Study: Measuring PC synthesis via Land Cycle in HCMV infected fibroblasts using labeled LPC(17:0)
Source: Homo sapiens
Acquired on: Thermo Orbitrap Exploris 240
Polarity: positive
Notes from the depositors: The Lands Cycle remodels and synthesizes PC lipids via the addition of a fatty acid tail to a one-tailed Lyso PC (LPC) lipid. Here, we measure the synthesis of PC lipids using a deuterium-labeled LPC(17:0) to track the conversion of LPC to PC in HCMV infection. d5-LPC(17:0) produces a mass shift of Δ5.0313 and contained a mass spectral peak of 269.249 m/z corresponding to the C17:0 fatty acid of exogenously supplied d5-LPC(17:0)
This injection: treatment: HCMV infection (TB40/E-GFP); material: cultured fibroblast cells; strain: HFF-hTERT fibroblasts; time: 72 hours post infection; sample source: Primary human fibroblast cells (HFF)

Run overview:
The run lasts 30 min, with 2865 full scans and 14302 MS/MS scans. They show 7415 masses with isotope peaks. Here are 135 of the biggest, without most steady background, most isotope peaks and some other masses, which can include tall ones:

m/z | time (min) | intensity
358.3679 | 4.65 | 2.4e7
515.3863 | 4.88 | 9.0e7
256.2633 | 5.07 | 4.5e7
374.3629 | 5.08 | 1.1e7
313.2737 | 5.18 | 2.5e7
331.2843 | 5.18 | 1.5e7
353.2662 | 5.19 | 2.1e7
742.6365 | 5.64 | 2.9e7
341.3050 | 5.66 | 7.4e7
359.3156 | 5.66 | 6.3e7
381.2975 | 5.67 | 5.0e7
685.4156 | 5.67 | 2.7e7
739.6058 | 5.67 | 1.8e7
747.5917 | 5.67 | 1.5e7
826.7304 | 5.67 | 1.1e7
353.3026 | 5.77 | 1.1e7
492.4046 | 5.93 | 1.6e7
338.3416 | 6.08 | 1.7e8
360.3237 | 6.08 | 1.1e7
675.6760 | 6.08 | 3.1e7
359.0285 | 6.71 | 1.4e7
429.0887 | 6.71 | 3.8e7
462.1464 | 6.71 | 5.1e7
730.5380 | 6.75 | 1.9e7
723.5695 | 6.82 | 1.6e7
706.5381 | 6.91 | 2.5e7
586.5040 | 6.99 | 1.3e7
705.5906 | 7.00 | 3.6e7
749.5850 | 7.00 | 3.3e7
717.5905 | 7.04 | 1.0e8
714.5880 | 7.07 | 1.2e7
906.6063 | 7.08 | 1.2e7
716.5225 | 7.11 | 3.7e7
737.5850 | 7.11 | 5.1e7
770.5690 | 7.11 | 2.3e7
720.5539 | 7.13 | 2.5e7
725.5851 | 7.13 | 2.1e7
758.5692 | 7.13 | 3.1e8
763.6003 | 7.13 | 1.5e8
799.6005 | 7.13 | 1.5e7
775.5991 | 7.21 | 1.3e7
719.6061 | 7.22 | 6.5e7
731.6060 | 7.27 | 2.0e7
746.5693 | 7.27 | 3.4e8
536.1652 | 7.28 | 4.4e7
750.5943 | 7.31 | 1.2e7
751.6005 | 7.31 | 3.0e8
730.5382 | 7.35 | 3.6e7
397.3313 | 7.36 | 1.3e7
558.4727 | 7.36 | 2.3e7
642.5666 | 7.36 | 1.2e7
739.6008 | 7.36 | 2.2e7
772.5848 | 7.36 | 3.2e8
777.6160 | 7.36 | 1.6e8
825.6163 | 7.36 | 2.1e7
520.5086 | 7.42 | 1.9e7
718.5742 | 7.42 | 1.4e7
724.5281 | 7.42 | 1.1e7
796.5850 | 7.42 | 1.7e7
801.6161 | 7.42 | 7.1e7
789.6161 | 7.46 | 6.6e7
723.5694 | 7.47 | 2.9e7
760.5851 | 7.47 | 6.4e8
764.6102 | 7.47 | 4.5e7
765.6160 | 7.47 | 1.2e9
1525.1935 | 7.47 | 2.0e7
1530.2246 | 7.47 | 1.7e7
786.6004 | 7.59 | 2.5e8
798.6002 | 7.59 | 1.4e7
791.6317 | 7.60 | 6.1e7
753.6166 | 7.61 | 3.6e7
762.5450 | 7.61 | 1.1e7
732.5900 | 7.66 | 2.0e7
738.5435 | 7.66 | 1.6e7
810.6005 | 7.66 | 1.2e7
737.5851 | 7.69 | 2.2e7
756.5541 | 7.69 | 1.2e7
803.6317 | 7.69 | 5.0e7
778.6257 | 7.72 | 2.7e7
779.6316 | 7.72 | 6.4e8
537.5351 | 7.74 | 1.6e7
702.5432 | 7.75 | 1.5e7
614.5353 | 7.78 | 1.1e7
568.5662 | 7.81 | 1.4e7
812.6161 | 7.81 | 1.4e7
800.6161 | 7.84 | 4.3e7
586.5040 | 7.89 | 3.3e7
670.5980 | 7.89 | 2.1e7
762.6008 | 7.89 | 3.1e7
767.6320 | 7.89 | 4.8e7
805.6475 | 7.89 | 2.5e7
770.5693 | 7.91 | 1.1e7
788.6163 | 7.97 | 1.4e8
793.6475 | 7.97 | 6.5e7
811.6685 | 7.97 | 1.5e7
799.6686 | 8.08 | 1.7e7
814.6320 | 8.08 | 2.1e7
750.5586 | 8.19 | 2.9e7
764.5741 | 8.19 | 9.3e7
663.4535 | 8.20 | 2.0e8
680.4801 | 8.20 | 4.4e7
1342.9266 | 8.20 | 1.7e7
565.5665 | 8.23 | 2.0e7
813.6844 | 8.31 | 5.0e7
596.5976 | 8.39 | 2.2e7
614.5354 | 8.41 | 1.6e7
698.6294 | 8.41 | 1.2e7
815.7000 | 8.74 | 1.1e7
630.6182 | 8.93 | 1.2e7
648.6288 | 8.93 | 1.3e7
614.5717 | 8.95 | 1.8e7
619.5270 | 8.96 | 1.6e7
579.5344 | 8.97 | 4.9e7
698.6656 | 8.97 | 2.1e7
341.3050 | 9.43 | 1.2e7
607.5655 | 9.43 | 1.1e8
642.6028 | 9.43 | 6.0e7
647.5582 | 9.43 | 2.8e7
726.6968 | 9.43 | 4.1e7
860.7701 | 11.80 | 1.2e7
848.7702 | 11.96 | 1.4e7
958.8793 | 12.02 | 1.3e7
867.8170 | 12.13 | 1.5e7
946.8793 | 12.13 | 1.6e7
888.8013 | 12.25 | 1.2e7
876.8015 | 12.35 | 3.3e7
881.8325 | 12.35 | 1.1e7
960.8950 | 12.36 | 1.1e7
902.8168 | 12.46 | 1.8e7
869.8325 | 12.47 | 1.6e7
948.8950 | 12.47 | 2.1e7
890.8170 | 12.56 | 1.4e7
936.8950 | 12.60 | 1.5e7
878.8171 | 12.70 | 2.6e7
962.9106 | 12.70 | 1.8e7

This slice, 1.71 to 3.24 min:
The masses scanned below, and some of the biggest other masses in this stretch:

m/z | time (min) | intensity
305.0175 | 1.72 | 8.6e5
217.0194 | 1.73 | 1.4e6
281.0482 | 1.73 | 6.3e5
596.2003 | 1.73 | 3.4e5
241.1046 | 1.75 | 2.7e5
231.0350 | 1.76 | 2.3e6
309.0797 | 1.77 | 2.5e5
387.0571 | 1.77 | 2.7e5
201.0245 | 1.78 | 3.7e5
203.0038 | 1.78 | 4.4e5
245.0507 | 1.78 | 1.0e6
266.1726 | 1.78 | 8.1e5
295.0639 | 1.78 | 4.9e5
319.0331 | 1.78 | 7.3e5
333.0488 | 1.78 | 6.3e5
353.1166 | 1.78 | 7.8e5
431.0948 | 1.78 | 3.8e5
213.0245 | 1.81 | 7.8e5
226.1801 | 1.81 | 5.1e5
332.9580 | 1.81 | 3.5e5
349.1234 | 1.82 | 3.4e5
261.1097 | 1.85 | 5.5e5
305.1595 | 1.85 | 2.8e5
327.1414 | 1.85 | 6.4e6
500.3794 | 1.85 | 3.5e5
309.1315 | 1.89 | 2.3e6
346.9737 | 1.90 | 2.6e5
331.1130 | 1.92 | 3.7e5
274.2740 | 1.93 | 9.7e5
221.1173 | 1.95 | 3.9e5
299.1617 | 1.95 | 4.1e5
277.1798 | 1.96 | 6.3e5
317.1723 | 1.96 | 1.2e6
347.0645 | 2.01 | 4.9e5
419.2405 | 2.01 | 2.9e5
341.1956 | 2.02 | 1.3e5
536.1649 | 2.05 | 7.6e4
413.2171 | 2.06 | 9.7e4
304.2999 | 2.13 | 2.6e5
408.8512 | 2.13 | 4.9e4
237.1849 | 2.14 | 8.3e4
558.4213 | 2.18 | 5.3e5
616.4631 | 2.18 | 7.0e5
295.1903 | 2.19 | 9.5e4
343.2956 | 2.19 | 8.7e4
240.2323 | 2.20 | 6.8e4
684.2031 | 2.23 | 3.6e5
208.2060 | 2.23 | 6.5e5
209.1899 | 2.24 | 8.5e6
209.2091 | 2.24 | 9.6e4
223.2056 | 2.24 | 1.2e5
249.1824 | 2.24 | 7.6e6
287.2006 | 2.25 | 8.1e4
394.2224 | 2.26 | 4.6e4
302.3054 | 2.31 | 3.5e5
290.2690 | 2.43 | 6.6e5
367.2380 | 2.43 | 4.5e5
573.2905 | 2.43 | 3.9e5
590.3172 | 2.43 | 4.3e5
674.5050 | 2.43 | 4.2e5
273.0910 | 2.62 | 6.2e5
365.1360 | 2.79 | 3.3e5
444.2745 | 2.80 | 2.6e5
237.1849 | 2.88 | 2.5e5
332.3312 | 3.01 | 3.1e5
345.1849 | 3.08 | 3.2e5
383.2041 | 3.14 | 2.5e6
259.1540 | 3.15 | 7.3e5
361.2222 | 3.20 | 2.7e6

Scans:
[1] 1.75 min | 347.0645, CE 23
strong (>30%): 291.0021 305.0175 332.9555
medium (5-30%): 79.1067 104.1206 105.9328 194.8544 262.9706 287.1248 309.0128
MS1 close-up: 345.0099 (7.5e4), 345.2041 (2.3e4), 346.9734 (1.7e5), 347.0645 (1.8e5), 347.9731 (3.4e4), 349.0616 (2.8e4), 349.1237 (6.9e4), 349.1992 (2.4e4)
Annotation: Precursor loses C3H6 to 305.0175, C4H8 to 291.0021.

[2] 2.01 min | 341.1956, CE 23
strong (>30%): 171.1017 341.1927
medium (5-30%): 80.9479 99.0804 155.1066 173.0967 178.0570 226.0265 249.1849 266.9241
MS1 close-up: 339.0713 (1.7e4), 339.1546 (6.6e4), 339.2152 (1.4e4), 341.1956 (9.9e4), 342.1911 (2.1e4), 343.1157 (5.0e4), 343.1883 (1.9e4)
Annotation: Possibly a dimer of the ion at 171.1017. Tentative formulas, best first: C18H29O6+ 0.36.

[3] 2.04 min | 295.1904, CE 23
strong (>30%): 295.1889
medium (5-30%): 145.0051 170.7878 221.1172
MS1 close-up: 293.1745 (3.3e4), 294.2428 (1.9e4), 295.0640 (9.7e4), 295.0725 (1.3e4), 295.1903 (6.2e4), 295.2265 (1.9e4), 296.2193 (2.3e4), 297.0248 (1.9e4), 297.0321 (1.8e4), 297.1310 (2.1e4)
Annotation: Composition C17H27O4+; not identified further. A better scan would help confirm this. The spectrum may be mixed.

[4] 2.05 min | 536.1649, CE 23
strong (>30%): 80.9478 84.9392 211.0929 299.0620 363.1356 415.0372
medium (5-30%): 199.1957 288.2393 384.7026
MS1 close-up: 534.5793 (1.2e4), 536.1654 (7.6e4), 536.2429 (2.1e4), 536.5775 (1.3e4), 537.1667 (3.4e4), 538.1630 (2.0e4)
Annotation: Likely siloxane background ion. A better scan would help confirm this.

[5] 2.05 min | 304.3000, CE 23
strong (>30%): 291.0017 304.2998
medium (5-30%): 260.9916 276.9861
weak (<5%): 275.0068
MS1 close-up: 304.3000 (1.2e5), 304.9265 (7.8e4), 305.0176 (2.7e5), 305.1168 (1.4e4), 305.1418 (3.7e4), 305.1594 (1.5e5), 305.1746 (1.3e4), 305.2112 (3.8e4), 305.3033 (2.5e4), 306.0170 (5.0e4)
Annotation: Tentative composition C21H38N+.

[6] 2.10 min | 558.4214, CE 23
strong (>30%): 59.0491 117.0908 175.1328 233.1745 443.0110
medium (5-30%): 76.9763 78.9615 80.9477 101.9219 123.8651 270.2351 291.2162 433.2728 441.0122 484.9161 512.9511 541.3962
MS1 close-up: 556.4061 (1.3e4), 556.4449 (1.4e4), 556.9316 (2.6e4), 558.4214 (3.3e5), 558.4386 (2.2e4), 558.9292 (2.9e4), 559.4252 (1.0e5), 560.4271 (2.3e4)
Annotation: [M+NH4]+ of C27H56O10, probably PPG (9), CC(O)COC(C)COC(C)COC(C)COC(C)COC(C)COC(C)COC(C)COC(C)CO. Class: Organooxygen compounds.
Ranked candidates for C27H56O10 [M+NH4]+:
- PPG (9), CC(O)COC(C)COC(C)COC(C)COC(C)COC(C)COC(C)COC(C)COC(C)CO 0.83
- something else 0.17
Peak assignments:
- 59.0491 C3H7O+
- 117.0908 C6H13O2+
- 175.1328 C9H19O3+
- 233.1745 C12H25O4+
- 291.2162 C15H31O5+

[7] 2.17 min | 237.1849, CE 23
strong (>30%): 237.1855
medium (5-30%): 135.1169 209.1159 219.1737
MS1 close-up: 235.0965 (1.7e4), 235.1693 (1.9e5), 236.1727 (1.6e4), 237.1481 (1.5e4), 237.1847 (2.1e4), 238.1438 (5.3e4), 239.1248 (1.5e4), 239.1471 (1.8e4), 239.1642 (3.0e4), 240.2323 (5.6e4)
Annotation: Composition C15H25O2+; not identified further.
Peak assignments:
- 135.1169 C10H15+
- 219.1737 C15H23O+ loss of H2O
- 237.1855 C15H25O2+ (precursor)

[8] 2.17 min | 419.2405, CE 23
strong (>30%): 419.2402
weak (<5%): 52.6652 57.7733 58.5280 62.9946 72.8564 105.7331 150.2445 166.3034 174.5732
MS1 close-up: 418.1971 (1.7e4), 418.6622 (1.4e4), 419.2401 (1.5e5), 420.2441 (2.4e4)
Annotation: Tentative composition C22H36NaO6+. This ion alone may not settle the call.

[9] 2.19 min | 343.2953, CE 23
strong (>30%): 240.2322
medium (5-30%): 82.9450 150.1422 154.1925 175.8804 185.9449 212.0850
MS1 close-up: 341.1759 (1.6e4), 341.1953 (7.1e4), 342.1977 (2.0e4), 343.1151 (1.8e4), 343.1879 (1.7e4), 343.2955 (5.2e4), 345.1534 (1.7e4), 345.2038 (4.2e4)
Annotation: Composition C19H39N2O3+; not identified further. Class: Carboxylic acids and derivatives.
Peak assignments:
- 240.2322 C15H30NO+

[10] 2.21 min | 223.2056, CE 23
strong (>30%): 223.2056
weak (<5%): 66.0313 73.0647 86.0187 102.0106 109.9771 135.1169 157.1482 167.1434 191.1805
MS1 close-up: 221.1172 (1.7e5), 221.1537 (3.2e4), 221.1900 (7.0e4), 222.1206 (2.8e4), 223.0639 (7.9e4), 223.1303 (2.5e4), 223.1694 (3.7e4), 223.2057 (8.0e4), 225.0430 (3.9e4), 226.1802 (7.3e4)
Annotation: Composition C15H27O+; not identified further.
Peak assignments:
- 73.0647 C4H9O+
- 135.1169 C10H15+ loss of C5H12O
- 167.1434 C11H19O+ loss of C4H8
- 223.2056 C15H27O+ (precursor)

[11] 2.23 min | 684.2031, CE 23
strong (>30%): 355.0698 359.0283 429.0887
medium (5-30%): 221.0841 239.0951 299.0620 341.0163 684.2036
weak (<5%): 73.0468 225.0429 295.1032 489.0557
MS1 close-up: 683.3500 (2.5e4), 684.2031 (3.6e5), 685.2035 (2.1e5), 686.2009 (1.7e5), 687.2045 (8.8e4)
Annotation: Likely siloxane background ion.

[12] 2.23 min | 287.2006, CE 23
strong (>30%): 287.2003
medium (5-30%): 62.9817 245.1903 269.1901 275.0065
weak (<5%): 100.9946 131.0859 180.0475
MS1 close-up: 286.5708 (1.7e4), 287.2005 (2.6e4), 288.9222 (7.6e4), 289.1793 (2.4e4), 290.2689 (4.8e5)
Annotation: Tentative composition C19H27O2+. A better scan would help confirm this.

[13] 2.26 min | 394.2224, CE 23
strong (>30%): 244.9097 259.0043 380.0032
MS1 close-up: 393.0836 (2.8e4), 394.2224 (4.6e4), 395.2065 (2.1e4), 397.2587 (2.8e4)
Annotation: Tentative composition C21H32NO6+. This ion alone may not settle the call.

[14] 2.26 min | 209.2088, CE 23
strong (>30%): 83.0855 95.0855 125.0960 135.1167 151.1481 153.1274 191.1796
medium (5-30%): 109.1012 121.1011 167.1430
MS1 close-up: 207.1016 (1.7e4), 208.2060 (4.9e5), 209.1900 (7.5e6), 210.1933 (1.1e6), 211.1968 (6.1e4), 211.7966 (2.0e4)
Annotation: Unknown. The spectrum may be mixed.

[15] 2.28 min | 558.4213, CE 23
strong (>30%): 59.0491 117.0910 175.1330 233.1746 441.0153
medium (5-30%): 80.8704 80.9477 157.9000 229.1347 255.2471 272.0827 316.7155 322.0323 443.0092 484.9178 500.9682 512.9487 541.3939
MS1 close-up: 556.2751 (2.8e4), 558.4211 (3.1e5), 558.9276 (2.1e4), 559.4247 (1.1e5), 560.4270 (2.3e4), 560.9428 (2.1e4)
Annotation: [M+NH4]+ of C27H56O10, probably PPG (9), CC(O)COC(C)COC(C)COC(C)COC(C)COC(C)COC(C)COC(C)COC(C)CO. A better scan would help confirm this.
Ranked candidates for C27H56O10 [M+NH4]+:
- PPG (9), CC(O)COC(C)COC(C)COC(C)COC(C)COC(C)COC(C)COC(C)COC(C)CO 0.78
- something else 0.22
Peak assignments:
- 59.0491 C3H7O+
- 117.0910 C6H13O2+
- 175.1330 C9H19O3+
- 233.1746 C12H25O4+
- 541.3939 C27H57O10+ loss of NH3

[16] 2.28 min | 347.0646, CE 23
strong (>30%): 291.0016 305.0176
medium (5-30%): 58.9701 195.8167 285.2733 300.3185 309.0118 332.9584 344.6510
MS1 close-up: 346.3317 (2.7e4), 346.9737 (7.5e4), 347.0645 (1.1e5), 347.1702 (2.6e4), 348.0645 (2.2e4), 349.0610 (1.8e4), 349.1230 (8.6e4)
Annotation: Tentative formulas, best first: C18H20BrO2+ 0.10. Precursor loses C3H6 to 305.0176, C4H8 to 291.0016.

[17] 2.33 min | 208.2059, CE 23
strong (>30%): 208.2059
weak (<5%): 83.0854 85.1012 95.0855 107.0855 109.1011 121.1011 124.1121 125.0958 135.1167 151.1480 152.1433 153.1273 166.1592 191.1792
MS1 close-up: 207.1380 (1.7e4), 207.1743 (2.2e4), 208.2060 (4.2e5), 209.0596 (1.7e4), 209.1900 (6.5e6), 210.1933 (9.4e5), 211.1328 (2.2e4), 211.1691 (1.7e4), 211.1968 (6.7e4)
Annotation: Likely formula C14H25N ([M+H]+, ion C14H26N+).
Ranked candidates for C14H25N [M+H]+:
- tetradec-7-enenitrile, CCCCCCC=CCCCCCC#N 0.10
- something else 0.90
Peak assignments:
- 83.0854 C6H11+
- 85.1012 C6H13+
- 95.0855 C7H11+
- 107.0855 C8H11+
- 109.1011 C8H13+ loss of C6H13N
- 121.1011 C9H13+ loss of C5H13N
- 124.1121 C8H14N+ loss of C6H12
- 135.1167 C10H15+ loss of C4H11N
- 151.1480 C11H19+ loss of C3H7N
- 152.1433 C10H18N+ loss of C4H8
- 166.1592 C11H20N+ loss of C3H6
- 191.1792 C14H23+ loss of NH3
- 208.2059 C14H26N+ (precursor)

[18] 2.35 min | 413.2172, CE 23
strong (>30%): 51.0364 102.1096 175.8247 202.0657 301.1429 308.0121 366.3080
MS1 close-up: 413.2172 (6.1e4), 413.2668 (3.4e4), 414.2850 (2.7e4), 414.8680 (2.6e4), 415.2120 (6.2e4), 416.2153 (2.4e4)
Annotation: Tentative composition C21H33O8+. This ion alone may not settle the call.

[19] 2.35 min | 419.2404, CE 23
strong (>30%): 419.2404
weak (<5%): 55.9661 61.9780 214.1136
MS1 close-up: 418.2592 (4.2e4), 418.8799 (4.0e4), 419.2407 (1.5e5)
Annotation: Tentative composition C22H36NaO6+. This ion alone may not settle the call.

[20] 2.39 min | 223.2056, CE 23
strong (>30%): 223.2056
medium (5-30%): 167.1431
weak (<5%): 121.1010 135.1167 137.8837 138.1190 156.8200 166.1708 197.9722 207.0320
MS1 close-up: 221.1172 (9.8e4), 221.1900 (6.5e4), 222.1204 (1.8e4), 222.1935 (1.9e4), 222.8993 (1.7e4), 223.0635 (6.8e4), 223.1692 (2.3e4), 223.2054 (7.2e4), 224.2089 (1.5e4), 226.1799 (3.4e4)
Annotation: Tentatively nerolidol, C=CC(C)(O)CCC=C(C)CCC=C(C)C (C15H26O, [M+H]+). The spectrum may be mixed.

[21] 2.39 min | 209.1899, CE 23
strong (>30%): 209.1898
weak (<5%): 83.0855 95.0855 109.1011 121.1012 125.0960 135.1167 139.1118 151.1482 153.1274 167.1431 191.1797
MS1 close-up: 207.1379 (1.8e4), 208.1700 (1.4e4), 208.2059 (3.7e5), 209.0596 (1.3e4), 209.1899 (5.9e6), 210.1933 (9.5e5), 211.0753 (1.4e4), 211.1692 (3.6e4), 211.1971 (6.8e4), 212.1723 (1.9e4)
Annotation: Composition C14H25O+; not identified further.
Peak assignments:
- 83.0855 C6H11+
- 95.0855 C7H11+
- 109.1011 C8H13+
- 121.1012 C9H13+ loss of C5H12O
- 125.0960 C8H13O+ loss of C6H12
- 135.1167 C10H15+ loss of C4H10O
- 139.1118 C9H15O+ loss of C5H10
- 151.1482 C11H19+ loss of C3H6O
- 153.1274 C10H17O+ loss of C4H8
- 167.1431 C11H19O+ loss of C3H6
- 191.1797 C14H23+ loss of H2O
- 209.1898 C14H25O+ (precursor)

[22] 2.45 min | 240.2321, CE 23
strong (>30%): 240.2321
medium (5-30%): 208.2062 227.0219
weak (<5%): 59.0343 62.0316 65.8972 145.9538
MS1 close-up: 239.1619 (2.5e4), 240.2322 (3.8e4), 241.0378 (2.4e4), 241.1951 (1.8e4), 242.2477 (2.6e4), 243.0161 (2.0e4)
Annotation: Composition C15H30NO+; not identified further. This ion alone may not settle the call.

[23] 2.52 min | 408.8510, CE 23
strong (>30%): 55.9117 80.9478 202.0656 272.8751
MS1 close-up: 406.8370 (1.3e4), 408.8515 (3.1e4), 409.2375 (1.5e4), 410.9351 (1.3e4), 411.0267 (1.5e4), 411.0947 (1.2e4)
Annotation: Likely inorganic or metal-containing ion.

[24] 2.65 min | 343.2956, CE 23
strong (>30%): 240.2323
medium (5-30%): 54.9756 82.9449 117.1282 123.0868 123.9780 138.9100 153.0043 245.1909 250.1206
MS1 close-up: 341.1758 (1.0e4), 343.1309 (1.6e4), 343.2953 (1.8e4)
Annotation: Composition C19H39N2O3+; not identified further. Class: Carboxylic acids and derivatives.
Peak assignments:
- 117.1282 C7H17O+
- 240.2323 C15H30NO+

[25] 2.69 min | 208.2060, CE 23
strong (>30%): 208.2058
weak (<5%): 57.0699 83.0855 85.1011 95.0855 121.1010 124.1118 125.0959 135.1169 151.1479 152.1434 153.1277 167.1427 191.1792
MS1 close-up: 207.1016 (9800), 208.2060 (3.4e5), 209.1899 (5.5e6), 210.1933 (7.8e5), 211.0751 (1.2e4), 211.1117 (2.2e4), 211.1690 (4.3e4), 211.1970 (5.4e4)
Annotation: Likely formula C14H25N ([M+H]+, ion C14H26N+).
Ranked candidates for C14H25N [M+H]+:
- tetradec-7-enenitrile, CCCCCCC=CCCCCCC#N 0.10
- something else 0.90
Peak assignments:
- 57.0699 C4H9+
- 83.0855 C6H11+
- 85.1011 C6H13+
- 95.0855 C7H11+
- 121.1010 C9H13+ loss of C5H13N
- 124.1118 C8H14N+ loss of C6H12
- 135.1169 C10H15+ loss of C4H11N
- 151.1479 C11H19+ loss of C3H7N
- 152.1434 C10H18N+ loss of C4H8
- 191.1792 C14H23+ loss of NH3
- 208.2058 C14H26N+ (precursor)

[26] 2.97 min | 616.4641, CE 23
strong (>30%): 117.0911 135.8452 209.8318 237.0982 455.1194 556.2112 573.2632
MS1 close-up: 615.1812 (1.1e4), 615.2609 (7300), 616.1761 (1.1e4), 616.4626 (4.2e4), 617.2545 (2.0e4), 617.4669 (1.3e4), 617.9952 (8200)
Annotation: Composition C30H66NO11+; not identified further. A better scan would help confirm this.

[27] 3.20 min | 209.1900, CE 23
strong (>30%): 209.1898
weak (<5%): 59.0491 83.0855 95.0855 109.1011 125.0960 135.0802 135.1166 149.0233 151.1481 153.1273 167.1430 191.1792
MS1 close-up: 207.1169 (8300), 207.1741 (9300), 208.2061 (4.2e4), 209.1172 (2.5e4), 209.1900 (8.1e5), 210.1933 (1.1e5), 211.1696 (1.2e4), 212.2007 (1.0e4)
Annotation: Composition C14H25O+; not identified further.
Peak assignments:
- 59.0491 C3H7O+
- 83.0855 C6H11+
- 95.0855 C7H11+
- 109.1011 C8H13+
- 125.0960 C8H13O+ loss of C6H12
- 135.1166 C10H15+ loss of C4H10O
- 151.1481 C11H19+ loss of C3H6O
- 153.1273 C10H17O+ loss of C4H8
- 167.1430 C11H19O+ loss of C3H6
- 191.1792 C14H23+ loss of H2O
- 209.1898 C14H25O+ (precursor)

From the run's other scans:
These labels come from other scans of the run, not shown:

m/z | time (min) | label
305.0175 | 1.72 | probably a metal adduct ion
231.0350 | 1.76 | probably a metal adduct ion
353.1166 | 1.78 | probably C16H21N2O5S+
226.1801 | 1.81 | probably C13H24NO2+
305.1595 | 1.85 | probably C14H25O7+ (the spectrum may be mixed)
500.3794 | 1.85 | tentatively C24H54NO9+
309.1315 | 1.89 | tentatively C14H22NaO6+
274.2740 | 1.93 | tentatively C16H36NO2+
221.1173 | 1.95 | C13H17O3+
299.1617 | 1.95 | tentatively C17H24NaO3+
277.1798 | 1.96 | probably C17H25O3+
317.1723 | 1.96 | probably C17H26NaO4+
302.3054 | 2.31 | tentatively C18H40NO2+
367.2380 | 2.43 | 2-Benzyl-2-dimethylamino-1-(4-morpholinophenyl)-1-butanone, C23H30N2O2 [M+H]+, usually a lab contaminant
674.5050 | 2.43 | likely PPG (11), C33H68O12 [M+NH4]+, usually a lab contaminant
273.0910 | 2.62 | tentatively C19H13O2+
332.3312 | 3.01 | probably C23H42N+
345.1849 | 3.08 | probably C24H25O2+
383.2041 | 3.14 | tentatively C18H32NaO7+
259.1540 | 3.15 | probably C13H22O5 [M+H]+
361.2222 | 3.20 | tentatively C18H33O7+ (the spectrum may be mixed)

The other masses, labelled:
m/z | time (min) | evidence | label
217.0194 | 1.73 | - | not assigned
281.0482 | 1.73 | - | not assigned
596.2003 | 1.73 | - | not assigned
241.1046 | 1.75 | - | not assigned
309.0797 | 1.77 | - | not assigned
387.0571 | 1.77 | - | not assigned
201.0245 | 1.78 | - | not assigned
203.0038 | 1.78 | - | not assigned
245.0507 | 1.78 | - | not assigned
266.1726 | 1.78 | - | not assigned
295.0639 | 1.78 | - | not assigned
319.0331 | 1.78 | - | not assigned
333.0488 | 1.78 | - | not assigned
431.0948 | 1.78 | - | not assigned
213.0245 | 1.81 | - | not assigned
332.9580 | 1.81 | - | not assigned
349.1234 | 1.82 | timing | probably [M+2Na-H]+ of the molecule that gives 305.1595 (C14H24O7)
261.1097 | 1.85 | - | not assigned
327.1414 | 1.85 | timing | probably [M+Na]+ of the molecule that gives 305.1595 (C14H24O7)
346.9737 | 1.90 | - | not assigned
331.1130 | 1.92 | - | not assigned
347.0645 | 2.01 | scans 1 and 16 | not assigned
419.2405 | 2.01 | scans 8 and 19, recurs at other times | tentatively C22H36NaO6+ (perhaps background, or a peak's tail)
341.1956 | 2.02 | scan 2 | not assigned
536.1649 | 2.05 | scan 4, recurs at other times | probably a siloxane background ion (perhaps background, or a peak's tail)
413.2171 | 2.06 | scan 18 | tentatively C21H33O8+
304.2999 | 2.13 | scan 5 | tentatively C21H38N+
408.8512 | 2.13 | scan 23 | probably an inorganic or metal-containing ion
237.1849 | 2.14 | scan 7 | C15H25O2+
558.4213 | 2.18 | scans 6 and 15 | likely PPG (9), C27H56O10 [M+NH4]+, usually a lab contaminant
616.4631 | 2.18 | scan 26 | probably C30H66NO11+
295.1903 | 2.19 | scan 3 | probably C17H27O4+ (the spectrum may be mixed)
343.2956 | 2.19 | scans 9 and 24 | C19H39N2O3+
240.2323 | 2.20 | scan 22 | probably C15H30NO+
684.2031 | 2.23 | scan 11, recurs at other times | probably a siloxane background ion (perhaps background, or a peak's tail)
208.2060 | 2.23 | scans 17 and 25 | probably C14H25N [M+H]+
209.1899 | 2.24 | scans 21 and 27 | C14H25O+
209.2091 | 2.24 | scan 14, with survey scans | probably an isotope peak of 208.2060
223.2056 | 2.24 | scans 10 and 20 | tentatively nerolidol, C15H26O [M+H]+ (the spectrum may be mixed)
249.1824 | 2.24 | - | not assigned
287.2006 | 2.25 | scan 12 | tentatively C19H27O2+
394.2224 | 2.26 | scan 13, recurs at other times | tentatively C21H32NO6+ (perhaps background, or a peak's tail)
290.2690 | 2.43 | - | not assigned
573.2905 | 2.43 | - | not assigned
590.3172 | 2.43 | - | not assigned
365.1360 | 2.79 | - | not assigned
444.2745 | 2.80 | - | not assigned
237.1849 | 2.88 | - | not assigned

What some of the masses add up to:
- At 1.85 min, 3 masses probably come from one molecule, C14H24O7: 305.1595 [M+H]+, 327.1414 [M+Na]+ and 349.1234 [M+2Na-H]+.